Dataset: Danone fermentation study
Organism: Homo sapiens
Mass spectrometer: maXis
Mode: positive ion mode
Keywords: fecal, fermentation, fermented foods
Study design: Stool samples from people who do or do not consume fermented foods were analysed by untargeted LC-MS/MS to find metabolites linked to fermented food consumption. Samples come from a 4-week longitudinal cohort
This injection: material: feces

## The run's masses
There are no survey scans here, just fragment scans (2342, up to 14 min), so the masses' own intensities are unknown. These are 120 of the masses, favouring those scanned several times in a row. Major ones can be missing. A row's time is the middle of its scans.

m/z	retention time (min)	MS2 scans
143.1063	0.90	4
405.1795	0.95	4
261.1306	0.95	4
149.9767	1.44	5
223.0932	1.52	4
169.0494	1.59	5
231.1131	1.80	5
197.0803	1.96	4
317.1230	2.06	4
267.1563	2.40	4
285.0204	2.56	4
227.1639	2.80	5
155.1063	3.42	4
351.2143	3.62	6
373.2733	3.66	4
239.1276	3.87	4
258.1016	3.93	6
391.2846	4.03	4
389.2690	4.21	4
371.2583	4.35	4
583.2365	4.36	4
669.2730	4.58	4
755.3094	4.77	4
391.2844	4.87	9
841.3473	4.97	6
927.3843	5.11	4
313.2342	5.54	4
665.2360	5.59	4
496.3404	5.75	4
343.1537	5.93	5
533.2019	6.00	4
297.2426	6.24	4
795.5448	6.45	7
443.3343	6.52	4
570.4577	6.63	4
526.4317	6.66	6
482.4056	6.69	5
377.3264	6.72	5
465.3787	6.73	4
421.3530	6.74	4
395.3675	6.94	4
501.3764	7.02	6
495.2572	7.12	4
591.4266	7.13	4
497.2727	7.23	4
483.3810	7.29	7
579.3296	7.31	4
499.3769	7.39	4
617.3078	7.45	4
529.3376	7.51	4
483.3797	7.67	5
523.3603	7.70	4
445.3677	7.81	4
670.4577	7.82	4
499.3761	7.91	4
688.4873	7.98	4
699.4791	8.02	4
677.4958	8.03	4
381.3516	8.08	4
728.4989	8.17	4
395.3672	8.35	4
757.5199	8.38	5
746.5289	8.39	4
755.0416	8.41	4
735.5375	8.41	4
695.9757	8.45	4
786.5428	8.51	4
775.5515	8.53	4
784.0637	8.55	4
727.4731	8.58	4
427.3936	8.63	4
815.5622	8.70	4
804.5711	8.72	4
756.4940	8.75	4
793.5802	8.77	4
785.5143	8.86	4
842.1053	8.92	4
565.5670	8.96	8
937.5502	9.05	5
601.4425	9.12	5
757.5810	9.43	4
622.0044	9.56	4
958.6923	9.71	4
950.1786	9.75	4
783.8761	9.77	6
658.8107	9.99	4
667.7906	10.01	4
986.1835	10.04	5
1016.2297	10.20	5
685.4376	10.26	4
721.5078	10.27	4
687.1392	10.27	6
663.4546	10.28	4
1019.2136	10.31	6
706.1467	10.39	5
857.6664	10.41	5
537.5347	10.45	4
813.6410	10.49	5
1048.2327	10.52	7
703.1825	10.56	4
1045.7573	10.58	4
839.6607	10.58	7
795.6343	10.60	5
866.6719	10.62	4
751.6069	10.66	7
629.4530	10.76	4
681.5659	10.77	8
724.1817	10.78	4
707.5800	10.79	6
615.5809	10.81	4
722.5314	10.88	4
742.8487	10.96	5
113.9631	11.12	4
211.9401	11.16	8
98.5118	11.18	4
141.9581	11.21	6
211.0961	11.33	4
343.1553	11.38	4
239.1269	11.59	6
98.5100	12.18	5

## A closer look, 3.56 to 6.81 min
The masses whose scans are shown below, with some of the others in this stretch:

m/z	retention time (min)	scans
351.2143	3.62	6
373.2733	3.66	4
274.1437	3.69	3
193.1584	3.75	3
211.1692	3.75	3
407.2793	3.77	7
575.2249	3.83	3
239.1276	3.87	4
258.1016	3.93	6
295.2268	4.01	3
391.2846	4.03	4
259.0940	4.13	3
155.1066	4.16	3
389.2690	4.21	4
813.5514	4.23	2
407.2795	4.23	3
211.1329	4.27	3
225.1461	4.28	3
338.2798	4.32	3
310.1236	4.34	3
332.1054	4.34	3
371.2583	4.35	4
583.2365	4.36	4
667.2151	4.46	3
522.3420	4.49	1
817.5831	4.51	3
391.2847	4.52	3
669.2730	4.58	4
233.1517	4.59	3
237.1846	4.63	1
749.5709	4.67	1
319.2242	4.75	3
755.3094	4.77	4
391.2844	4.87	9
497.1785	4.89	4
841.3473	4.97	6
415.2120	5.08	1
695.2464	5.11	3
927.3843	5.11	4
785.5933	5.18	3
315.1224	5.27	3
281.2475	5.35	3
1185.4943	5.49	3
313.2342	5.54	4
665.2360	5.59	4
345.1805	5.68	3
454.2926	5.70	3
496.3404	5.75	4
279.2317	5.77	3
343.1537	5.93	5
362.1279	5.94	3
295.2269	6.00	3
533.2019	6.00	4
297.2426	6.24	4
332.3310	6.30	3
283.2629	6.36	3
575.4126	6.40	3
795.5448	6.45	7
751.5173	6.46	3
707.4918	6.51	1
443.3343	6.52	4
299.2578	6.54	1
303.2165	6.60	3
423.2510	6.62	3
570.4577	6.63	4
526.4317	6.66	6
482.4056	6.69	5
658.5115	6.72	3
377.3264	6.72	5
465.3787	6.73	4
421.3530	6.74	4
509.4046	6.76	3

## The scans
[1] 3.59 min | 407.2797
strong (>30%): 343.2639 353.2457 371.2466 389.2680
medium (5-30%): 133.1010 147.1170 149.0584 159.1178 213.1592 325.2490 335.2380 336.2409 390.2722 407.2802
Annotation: Composition C24H39O5+; not identified further. Class: Steroids and steroid derivatives.
Ranked candidates for C24H38O5 [M+H]+: CC1CC(=O)C(C)(CCC(=O)O)C2CCC3(C)C(C(C)CCC(=O)O)CCC3C12, p=5%; 3alpha,9alpha-Dihydroxy-11-oxo-5beta-cholan-24-oic Acid, CC(CCC(=O)O)C1CCC2C3CCC4CC(O)CCC4(C)C3(O)C(=O)CC12C, p=3%; CC(CCC(=O)O)C1CCC2C(CC=O)C(C3(C)CCC(O)CC3=O)CCC12C, p=3%; none of these, p=89%
Assigned peaks: 407.2802 precursor; 389.2680 C24H37O4+ loss of H2O; 353.2457 C24H33O2+ loss of 3 H2O; 343.2639 C23H35O2+ loss of CH2O2 + H2O; 147.1170 C11H15+; 133.1010 C10H13+

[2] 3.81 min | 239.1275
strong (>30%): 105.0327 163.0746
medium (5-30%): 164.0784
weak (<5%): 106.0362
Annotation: Ion C13H19O4+, likely [M+H]+ of C13H18O4; structure open. Class: Benzene and substituted derivatives.
Assigned peaks: 163.0746 C10H11O2+ loss of C3H8O2; 105.0327 C7H5O+

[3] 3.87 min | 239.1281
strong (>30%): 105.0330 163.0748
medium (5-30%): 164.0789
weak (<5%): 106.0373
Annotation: Ion C13H19O4+, likely [M+H]+ of C13H18O4; structure open. Class: Benzene and substituted derivatives.
Assigned peaks: 163.0748 C10H11O2+ loss of C3H8O2; 105.0330 C7H5O+

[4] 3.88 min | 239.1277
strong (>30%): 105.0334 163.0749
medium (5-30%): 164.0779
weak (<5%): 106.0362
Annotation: Ion C13H19O4+, likely [M+H]+ of C13H18O4; structure open. Class: Benzene and substituted derivatives.
Ranked candidates for C13H18O4 [M+H]+: 1-(2-hydroxypropoxy)propan-2-yl benzoate, CC(O)COCC(C)OC(=O)c1ccccc1, p=19%; 1-(1-hydroxypropan-2-yloxy)propan-2-yl benzoate, CC(CO)OCC(C)OC(=O)c1ccccc1, p=9%; 2-(2-hydroxypropoxy)propyl benzoate, CC(O)COC(C)COC(=O)c1ccccc1, p=8%; 3-(3-hydroxypropoxy)propyl benzoate, O=C(OCCCOCCCO)c1ccccc1, p=6%; 2-(1-hydroxypropan-2-yloxy)propyl benzoate, CC(CO)OC(C)COC(=O)c1ccccc1, p=4%; none of these, p=54%
Assigned peaks: 163.0749 C10H11O2+ loss of C3H8O2; 105.0334 C7H5O+

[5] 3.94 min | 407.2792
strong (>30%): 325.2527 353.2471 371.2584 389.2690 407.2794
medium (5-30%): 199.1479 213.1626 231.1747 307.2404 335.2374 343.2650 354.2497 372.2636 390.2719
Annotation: Formula C24H38O5, ion [M+H]+. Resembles 3-alpha-7-beta-12-keto (CC(CCC(=O)O)C1CCC2C3C(O)CC4CC(O)CCC4(C)C3CC(=O)C12C) but not peak for peak; possibly an isomer. Belongs to Lipids and lipid-like molecules > Steroids and steroid derivatives.
Assigned peaks: 407.2794 precursor; 389.2690 C24H37O4+ loss of H2O; 371.2584 C24H35O3+ loss of 2 H2O; 353.2471 C24H33O2+ loss of 3 H2O; 335.2374 C24H31O+; 325.2527 C23H33O+; 307.2404 C23H31+; 231.1747 C16H23O+; 213.1626 C16H21+; 199.1479 C15H19+

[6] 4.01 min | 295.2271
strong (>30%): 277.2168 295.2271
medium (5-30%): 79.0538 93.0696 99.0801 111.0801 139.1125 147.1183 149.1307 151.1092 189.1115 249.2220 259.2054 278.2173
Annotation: Composition C18H31O3+; not identified further.
Assigned peaks: 295.2271 precursor; 277.2168 C18H29O2+ loss of H2O; 259.2054 C18H27O+ loss of 2 H2O; 139.1125 C9H15O+; 111.0801 C7H11O+; 99.0801 C6H11O+; 93.0696 C7H9+; 79.0538 C6H7+

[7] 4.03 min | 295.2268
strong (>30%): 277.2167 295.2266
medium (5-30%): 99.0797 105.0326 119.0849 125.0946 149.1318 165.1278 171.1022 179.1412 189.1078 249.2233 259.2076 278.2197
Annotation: Composition C18H31O3+; not identified further.
Assigned peaks: 295.2266 precursor; 277.2167 C18H29O2+ loss of H2O; 171.1022 C9H15O3+; 165.1278 C11H17O+; 149.1318 C11H17+; 119.0849 C9H11+; 105.0326 C7H5O+; 99.0797 C6H11O+

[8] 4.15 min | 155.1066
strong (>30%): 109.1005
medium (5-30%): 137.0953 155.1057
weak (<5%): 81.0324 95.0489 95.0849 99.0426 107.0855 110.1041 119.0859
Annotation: Composition C9H15O2+; not identified further.
Assigned peaks: 155.1057 precursor; 137.0953 C9H13O+ loss of H2O; 109.1005 C8H13+ loss of CH2O2; 95.0849 C7H11+ loss of C2H4O2; 95.0489 C6H7O+ loss of C3H8O

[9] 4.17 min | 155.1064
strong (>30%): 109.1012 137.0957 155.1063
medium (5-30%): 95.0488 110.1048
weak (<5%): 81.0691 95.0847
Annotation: Composition C9H15O2+; not identified further.
Assigned peaks: 155.1063 precursor; 137.0957 C9H13O+ loss of H2O; 109.1012 C8H13+ loss of CH2O2; 95.0847 C7H11+ loss of C2H4O2; 95.0488 C6H7O+ loss of C3H8O

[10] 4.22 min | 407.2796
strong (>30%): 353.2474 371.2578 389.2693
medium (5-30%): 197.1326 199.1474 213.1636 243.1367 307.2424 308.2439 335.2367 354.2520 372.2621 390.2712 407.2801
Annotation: [M+H]+ of C24H38O5. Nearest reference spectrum 3-alpha-7-beta-12-keto, CC(CCC(=O)O)C1CCC2C3C(O)CC4CC(O)CCC4(C)C3CC(=O)C12C; the fit is partial, so an isomer is as likely. Compound class: Steroids and steroid derivatives.
Assigned peaks: 407.2801 precursor; 389.2693 C24H37O4+ loss of H2O; 371.2578 C24H35O3+ loss of 2 H2O; 353.2474 C24H33O2+ loss of 3 H2O; 335.2367 C24H31O+; 307.2424 C23H31+; 213.1636 C16H21+; 199.1474 C15H19+; 197.1326 C15H17+

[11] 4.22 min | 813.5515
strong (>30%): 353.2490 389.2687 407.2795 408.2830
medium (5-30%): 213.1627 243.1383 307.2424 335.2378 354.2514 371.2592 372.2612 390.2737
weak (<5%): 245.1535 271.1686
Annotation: Appears at about the same time as scan 10, and the two masses fit one molecule, C24H38O5, as [M+H]+ there and [2M+H]+ here. The ion is then C48H77O10+.
Assigned peaks: 407.2795 C24H39O5+; 389.2687 C24H37O4+; 335.2378 C24H31O+; 307.2424 C23H31+; 271.1686 C18H23O2+; 245.1535 C16H21O2+; 243.1383 C16H19O2+; 213.1627 C16H21+

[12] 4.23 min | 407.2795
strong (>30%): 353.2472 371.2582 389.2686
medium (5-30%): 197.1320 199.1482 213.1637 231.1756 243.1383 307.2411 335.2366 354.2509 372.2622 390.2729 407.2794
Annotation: Tentative: 3-alpha-7-beta-12-keto (C24H38O5, [M+H]+), CC(CCC(=O)O)C1CCC2C3C(O)CC4CC(O)CCC4(C)C3CC(=O)C12C, or a close isomer. Class: Lipids and lipid-like molecules > Steroids and steroid derivatives.
Assigned peaks: 407.2794 precursor; 389.2686 C24H37O4+ loss of H2O; 371.2582 C24H35O3+ loss of 2 H2O; 353.2472 C24H33O2+ loss of 3 H2O; 335.2366 C24H31O+; 307.2411 C23H31+; 213.1637 C16H21+; 199.1482 C15H19+; 197.1320 C15H17+

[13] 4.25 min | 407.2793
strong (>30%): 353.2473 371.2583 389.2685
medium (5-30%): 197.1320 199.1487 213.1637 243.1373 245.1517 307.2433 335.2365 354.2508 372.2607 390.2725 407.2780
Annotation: Composition C24H39O5+; not identified further. Class: Steroids and steroid derivatives.
Assigned peaks: 407.2780 precursor; 389.2685 C24H37O4+ loss of H2O; 371.2583 C24H35O3+ loss of 2 H2O; 353.2473 C24H33O2+ loss of 3 H2O; 335.2365 C24H31O+; 213.1637 C16H21+; 199.1487 C15H19+; 197.1320 C15H17+

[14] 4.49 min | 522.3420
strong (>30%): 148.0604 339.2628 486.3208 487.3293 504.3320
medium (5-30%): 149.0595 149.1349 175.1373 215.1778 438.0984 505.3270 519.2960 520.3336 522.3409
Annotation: Composition C29H48NO7+; not identified further.
Assigned peaks: 522.3409 precursor; 504.3320 C29H46NO6+ loss of H2O; 487.3293 C29H45NO5+•; 486.3208 C29H44NO5+ loss of 2 H2O; 149.0595 C9H9O2+; 148.0604 C5H10NO4+

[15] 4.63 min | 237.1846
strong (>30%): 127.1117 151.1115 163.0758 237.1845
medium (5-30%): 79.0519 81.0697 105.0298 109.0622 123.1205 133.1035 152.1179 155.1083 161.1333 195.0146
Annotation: Composition C15H25O2+; not identified further.
Assigned peaks: 237.1845 precursor; 151.1115 C10H15O+ loss of C5H10O; 127.1117 C8H15O+; 81.0697 C6H9+

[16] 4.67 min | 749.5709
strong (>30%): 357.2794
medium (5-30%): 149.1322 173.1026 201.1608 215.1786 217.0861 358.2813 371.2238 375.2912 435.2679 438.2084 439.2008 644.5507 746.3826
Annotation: Composition C48H77O6+; not identified further.
Assigned peaks: 357.2794 C24H37O2+; 217.0861 C13H13O3+; 215.1786 C16H23+; 149.1322 C11H17+

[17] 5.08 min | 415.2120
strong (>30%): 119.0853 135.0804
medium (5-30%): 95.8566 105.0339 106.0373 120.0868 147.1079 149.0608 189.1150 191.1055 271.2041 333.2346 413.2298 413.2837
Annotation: Composition C24H31O6+; not identified further.
Ranked candidates for C24H30O6 [M+H]+: Dimethyldibenzylidene sorbitol, Cc1ccc(C2OC3COC(c4ccc(C)c(C)c4)OC3C(C(O)CO)O2)cc1C, p=14%; none of these, p=86%
Assigned peaks: 191.1055 C12H15O2+; 135.0804 C9H11O+; 119.0853 C9H11+; 105.0339 C7H5O+

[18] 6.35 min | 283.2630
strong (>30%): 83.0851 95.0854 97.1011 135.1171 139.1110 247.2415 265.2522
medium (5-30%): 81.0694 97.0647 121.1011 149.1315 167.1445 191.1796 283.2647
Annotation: Composition C18H35O2+; not identified further.
Assigned peaks: 283.2647 precursor; 265.2522 C18H33O+ loss of H2O; 247.2415 C18H31+ loss of 2 H2O; 149.1315 C11H17+; 139.1110 C9H15O+; 135.1171 C10H15+; 121.1011 C9H13+; 97.1011 C7H13+; 97.0647 C6H9O+; 95.0854 C7H11+; 83.0851 C6H11+; 81.0694 C6H9+

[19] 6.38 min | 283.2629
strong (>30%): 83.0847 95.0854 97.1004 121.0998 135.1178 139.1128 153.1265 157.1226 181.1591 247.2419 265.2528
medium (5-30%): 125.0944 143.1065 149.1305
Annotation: Composition C18H35O2+; not identified further.
Assigned peaks: 265.2528 C18H33O+ loss of H2O; 247.2419 C18H31+ loss of 2 H2O; 181.1591 C12H21O+; 157.1226 C9H17O2+; 153.1265 C10H17O+; 143.1065 C8H15O2+; 97.1004 C7H13+; 95.0854 C7H11+; 83.0847 C6H11+

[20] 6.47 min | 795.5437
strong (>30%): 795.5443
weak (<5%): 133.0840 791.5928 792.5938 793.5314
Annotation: Ion formula probably C39H80NaO14+. This ion alone may not settle the call.

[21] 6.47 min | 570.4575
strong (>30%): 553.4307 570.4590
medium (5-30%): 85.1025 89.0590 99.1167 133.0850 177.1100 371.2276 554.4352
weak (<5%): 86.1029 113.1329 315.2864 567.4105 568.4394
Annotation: Ion C29H64NO9+, likely [M+NH4]+ of C29H60O9; structure open. Class: Organooxygen compounds.
Ranked candidates for C29H60O9 [M+NH4]+: CCCCCCCCCCCCCOCCOCCOCCOCCOCCOCCOCCOCCO, p=33%; CC(C)CCCCCCCCCCOCCOCCOCCOCCOCCOCCOCCOCCO, p=7%; none of these, p=60%
Assigned peaks: 570.4590 precursor; 553.4307 C29H61O9+ loss of NH3; 371.2276 C16H35O9+; 133.0850 C6H13O3+; 113.1329 C8H17+; 99.1167 C7H15+; 89.0590 C4H9O2+

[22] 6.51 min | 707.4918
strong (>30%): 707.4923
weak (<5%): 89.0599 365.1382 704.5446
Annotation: Ion formula probably C35H72NaO12+. This ion alone may not settle the call.

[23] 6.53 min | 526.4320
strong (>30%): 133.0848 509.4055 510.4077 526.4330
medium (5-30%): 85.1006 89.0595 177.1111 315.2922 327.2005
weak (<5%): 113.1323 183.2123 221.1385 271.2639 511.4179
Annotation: Ion C27H60NO8+, likely [M+NH4]+ of C27H56O8; structure open. Class: Organooxygen compounds.
Ranked candidates for C27H56O8 [M+NH4]+: CCCCCCCCCCCCCOCCOCCOCCOCCOCCOCCOCCO, p=23%; CC(C)CCCCCCCCCCOCCOCCOCCOCCOCCOCCOCCO, p=16%; none of these, p=61%
Assigned peaks: 526.4330 precursor; 509.4055 C27H57O8+ loss of NH3; 327.2005 C14H31O8+; 271.2639 C17H35O2+; 85.1006 C6H13+

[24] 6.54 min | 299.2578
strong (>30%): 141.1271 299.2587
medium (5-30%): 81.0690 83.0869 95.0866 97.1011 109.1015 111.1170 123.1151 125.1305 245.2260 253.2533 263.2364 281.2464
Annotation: Ion C18H35O3+, likely [M+H]+ of C18H34O3; structure open.
Ranked candidates for C18H34O3 [M+H]+: 10-Oxooctadecanoic acid, CCCCCCCCC(=O)CCCCCCCCC(=O)O, p=26%; FA 18:1+1O, CCCCCCCCC1OC1CCCCCCCC(=O)O, p=5%; none of these, p=69%
Assigned peaks: 299.2587 precursor; 281.2464 C18H33O2+ loss of H2O; 263.2364 C18H31O+ loss of 2 H2O; 245.2260 C18H29+ loss of 3 H2O; 141.1271 C9H17O+; 111.1170 C8H15+; 109.1015 C8H13+; 97.1011 C7H13+; 81.0690 C6H9+

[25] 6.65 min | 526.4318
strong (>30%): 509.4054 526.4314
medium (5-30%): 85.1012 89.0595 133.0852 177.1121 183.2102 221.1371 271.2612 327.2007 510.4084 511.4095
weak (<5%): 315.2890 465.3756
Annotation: Ion C27H60NO8+, likely [M+NH4]+ of C27H56O8; structure open. Class: Organooxygen compounds.
Ranked candidates for C27H56O8 [M+NH4]+: CCCCCCCCCCCCCOCCOCCOCCOCCOCCOCCOCCO, p=23%; CC(C)CCCCCCCCCCOCCOCCOCCOCCOCCOCCOCCO, p=16%; none of these, p=61%
Assigned peaks: 526.4314 precursor; 509.4054 C27H57O8+ loss of NH3; 327.2007 C14H31O8+; 183.2102 C13H27+; 85.1012 C6H13+

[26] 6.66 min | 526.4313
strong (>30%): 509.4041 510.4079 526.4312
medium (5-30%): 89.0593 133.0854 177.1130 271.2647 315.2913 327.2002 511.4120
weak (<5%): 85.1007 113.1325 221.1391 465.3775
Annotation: Ion C27H60NO8+, likely [M+NH4]+ of C27H56O8; structure open. Class: Organooxygen compounds.
Ranked candidates for C27H56O8 [M+NH4]+: CCCCCCCCCCCCCOCCOCCOCCOCCOCCOCCOCCO, p=23%; CC(C)CCCCCCCCCCOCCOCCOCCOCCOCCOCCOCCO, p=16%; none of these, p=61%
Assigned peaks: 509.4041 C27H57O8+ loss of NH3; 327.2002 C14H31O8+; 113.1325 C8H17+; 85.1007 C6H13+

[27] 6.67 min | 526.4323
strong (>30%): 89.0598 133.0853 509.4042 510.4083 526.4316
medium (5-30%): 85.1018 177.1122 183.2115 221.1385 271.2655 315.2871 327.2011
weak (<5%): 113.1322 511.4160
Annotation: Ion C27H60NO8+, likely [M+NH4]+ of C27H56O8; structure open. Class: Organooxygen compounds.
Ranked candidates for C27H56O8 [M+NH4]+: CCCCCCCCCCCCCOCCOCCOCCOCCOCCOCCOCCO, p=23%; CC(C)CCCCCCCCCCOCCOCCOCCOCCOCCOCCOCCO, p=16%; none of these, p=61%
Assigned peaks: 526.4316 precursor; 509.4042 C27H57O8+ loss of NH3; 327.2011 C14H31O8+; 113.1322 C8H17+; 85.1018 C6H13+

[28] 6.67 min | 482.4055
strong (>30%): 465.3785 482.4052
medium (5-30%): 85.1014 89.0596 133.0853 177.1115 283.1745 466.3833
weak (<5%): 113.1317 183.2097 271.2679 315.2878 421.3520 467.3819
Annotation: Ion C25H56NO7+, likely [M+NH4]+ of C25H52O7; structure open. Class: Organooxygen compounds.
Ranked candidates for C25H52O7 [M+NH4]+: CCCCCCCCCCCCCOCCOCCOCCOCCOCCOCCO, p=33%; CC(C)CCCCCCCCCCOCCOCCOCCOCCOCCOCCO, p=15%; none of these, p=52%
Assigned peaks: 482.4052 precursor; 465.3785 C25H53O7+ loss of NH3; 283.1745 C12H27O7+; 85.1014 C6H13+

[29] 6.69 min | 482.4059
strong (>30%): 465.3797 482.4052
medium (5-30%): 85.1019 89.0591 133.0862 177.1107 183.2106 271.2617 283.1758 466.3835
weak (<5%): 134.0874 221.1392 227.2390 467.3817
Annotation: Ion C25H56NO7+, likely [M+NH4]+ of C25H52O7; structure open. Class: Organooxygen compounds.
Ranked candidates for C25H52O7 [M+NH4]+: CCCCCCCCCCCCCOCCOCCOCCOCCOCCOCCO, p=33%; CC(C)CCCCCCCCCCOCCOCCOCCOCCOCCOCCO, p=15%; none of these, p=52%
Assigned peaks: 482.4052 precursor; 465.3797 C25H53O7+ loss of NH3; 283.1758 C12H27O7+; 183.2106 C13H27+; 85.1019 C6H13+

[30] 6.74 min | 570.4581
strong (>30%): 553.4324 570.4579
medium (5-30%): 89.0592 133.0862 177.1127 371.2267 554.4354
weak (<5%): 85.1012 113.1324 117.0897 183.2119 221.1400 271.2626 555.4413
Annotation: Ion C29H64NO9+, likely [M+NH4]+ of C29H60O9; structure open. Class: Organooxygen compounds.
Ranked candidates for C29H60O9 [M+NH4]+: CCCCCCCCCCCCCOCCOCCOCCOCCOCCOCCOCCOCCO, p=33%; CC(C)CCCCCCCCCCOCCOCCOCCOCCOCCOCCOCCOCCO, p=7%; none of these, p=60%
Assigned peaks: 553.4324 C29H61O9+ loss of NH3; 371.2267 C16H35O9+; 271.2626 C17H35O2+; 177.1127 C8H17O4+; 133.0862 C6H13O3+; 113.1324 C8H17+; 89.0592 C4H9O2+; 85.1012 C6H13+

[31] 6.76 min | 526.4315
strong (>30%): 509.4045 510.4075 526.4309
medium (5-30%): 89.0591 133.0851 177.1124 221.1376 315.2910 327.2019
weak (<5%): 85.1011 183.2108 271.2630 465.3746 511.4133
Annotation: Ion C27H60NO8+, likely [M+NH4]+ of C27H56O8; structure open. Class: Organooxygen compounds.
Ranked candidates for C27H56O8 [M+NH4]+: CCCCCCCCCCCCCOCCOCCOCCOCCOCCOCCOCCO, p=23%; CC(C)CCCCCCCCCCOCCOCCOCCOCCOCCOCCOCCO, p=16%; none of these, p=61%
Assigned peaks: 526.4309 precursor; 509.4045 C27H57O8+ loss of NH3; 327.2019 C14H31O8+; 271.2630 C17H35O2+; 85.1011 C6H13+

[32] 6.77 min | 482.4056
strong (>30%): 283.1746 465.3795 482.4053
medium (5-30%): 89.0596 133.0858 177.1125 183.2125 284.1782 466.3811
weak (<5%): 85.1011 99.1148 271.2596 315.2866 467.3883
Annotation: Ion C25H56NO7+, likely [M+NH4]+ of C25H52O7; structure open. Class: Organooxygen compounds.
Ranked candidates for C25H52O7 [M+NH4]+: CCCCCCCCCCCCCOCCOCCOCCOCCOCCOCCO, p=33%; CC(C)CCCCCCCCCCOCCOCCOCCOCCOCCOCCO, p=15%; none of these, p=52%
Assigned peaks: 482.4053 precursor; 465.3795 C25H53O7+ loss of NH3; 283.1746 C12H27O7+

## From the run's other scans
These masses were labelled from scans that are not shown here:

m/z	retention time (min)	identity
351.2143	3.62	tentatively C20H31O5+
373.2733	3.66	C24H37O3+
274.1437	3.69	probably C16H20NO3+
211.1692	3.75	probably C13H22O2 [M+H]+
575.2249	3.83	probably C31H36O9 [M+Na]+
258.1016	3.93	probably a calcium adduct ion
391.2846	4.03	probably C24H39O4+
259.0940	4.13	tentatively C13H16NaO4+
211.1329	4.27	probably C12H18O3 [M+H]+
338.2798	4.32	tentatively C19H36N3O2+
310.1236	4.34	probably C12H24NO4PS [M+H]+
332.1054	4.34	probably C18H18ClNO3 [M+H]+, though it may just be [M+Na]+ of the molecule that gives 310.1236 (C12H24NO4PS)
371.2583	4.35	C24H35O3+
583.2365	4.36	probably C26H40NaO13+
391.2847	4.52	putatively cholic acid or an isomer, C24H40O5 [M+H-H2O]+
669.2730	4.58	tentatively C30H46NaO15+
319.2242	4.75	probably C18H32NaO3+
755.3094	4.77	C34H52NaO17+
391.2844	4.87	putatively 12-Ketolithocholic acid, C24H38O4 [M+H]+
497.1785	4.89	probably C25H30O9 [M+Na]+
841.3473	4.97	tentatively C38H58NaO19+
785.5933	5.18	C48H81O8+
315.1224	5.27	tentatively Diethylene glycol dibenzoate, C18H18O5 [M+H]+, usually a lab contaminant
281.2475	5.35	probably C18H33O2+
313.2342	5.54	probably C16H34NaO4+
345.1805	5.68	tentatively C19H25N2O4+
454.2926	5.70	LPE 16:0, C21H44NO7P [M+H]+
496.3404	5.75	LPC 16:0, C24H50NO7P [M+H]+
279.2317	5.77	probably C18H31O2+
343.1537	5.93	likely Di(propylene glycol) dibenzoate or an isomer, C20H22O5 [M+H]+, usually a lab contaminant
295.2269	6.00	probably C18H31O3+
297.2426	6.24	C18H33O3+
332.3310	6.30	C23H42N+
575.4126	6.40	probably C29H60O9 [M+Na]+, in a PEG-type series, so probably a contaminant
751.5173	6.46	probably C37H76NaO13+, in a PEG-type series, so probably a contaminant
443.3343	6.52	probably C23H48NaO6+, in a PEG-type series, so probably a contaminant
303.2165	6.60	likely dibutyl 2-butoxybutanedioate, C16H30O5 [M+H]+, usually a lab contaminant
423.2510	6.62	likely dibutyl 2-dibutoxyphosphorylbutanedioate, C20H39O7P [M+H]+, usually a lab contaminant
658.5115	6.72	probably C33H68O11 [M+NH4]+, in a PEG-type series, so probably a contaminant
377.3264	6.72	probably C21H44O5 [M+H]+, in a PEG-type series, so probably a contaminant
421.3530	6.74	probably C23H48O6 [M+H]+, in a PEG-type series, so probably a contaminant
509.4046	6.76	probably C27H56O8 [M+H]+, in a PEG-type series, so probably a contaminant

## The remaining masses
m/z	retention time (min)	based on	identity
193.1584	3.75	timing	probably [M+H-H2O]+ of the molecule that gives 211.1692 (C13H22O2)
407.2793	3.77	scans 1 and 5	tentatively 3-alpha-7-beta-12-keto or an isomer, C24H38O5 [M+H]+
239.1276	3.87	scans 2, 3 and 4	probably C13H18O4 [M+H]+
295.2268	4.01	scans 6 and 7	C18H31O3+
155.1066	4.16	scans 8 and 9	C9H15O2+
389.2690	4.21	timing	probably [M+H-H2O]+ of the molecule that gives 407.2795 (tentatively 3-alpha-7-beta-12-keto or an isomer)
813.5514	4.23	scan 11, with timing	probably [2M+H]+ of the molecule that gives 407.2795 (tentatively 3-alpha-7-beta-12-keto or an isomer)
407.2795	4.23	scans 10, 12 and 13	tentatively 3-alpha-7-beta-12-keto or an isomer, C24H38O5 [M+H]+
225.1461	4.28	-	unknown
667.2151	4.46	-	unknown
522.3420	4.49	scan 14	C29H48NO7+
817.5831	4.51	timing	probably [2M+H]+ of the molecule that gives 391.2847 (putatively cholic acid or an isomer)
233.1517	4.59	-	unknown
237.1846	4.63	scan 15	C15H25O2+
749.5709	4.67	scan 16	C48H77O6+
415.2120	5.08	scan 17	C24H31O6+
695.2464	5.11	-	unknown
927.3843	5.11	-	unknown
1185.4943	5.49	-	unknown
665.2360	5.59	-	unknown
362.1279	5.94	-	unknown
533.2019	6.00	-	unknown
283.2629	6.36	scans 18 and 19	C18H35O2+
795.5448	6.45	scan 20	tentatively C39H80NaO14+, in a PEG-type series, so probably a contaminant
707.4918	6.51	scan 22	tentatively C35H72NaO12+, in a PEG-type series, so probably a contaminant
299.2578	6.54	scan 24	probably C18H34O3 [M+H]+
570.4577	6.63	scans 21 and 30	probably C29H60O9 [M+NH4]+, in a PEG-type series, so probably a contaminant
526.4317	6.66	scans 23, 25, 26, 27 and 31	probably C27H56O8 [M+NH4]+, in a PEG-type series, so probably a contaminant
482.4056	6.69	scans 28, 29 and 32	probably C25H52O7 [M+NH4]+, in a PEG-type series, so probably a contaminant
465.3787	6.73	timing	probably [M+H]+ of the molecule that gives 482.4056 (C25H52O7), in a PEG-type series, so probably a contaminant

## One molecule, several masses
- At 3.75 min, 2 masses probably come from one molecule, C13H22O2: 211.1692 [M+H]+ and 193.1584 [M+H-H2O]+.
- At 4.23 min, 3 masses probably come from one molecule, tentatively 3-alpha-7-beta-12-keto or an isomer (C24H38O5): 407.2795 [M+H]+, 389.2690 [M+H-H2O]+ and 813.5514 [2M+H]+.
- At 4.52 min, 2 masses probably come from one molecule, putatively cholic acid or an isomer (C24H40O5): 391.2847 [M+H-H2O]+ and 817.5831 [2M+H]+.
- At 6.69 min, 2 masses probably come from one molecule, C25H52O7, in a PEG-type series, so probably a contaminant: 482.4056 [M+NH4]+ and 465.3787 [M+H]+.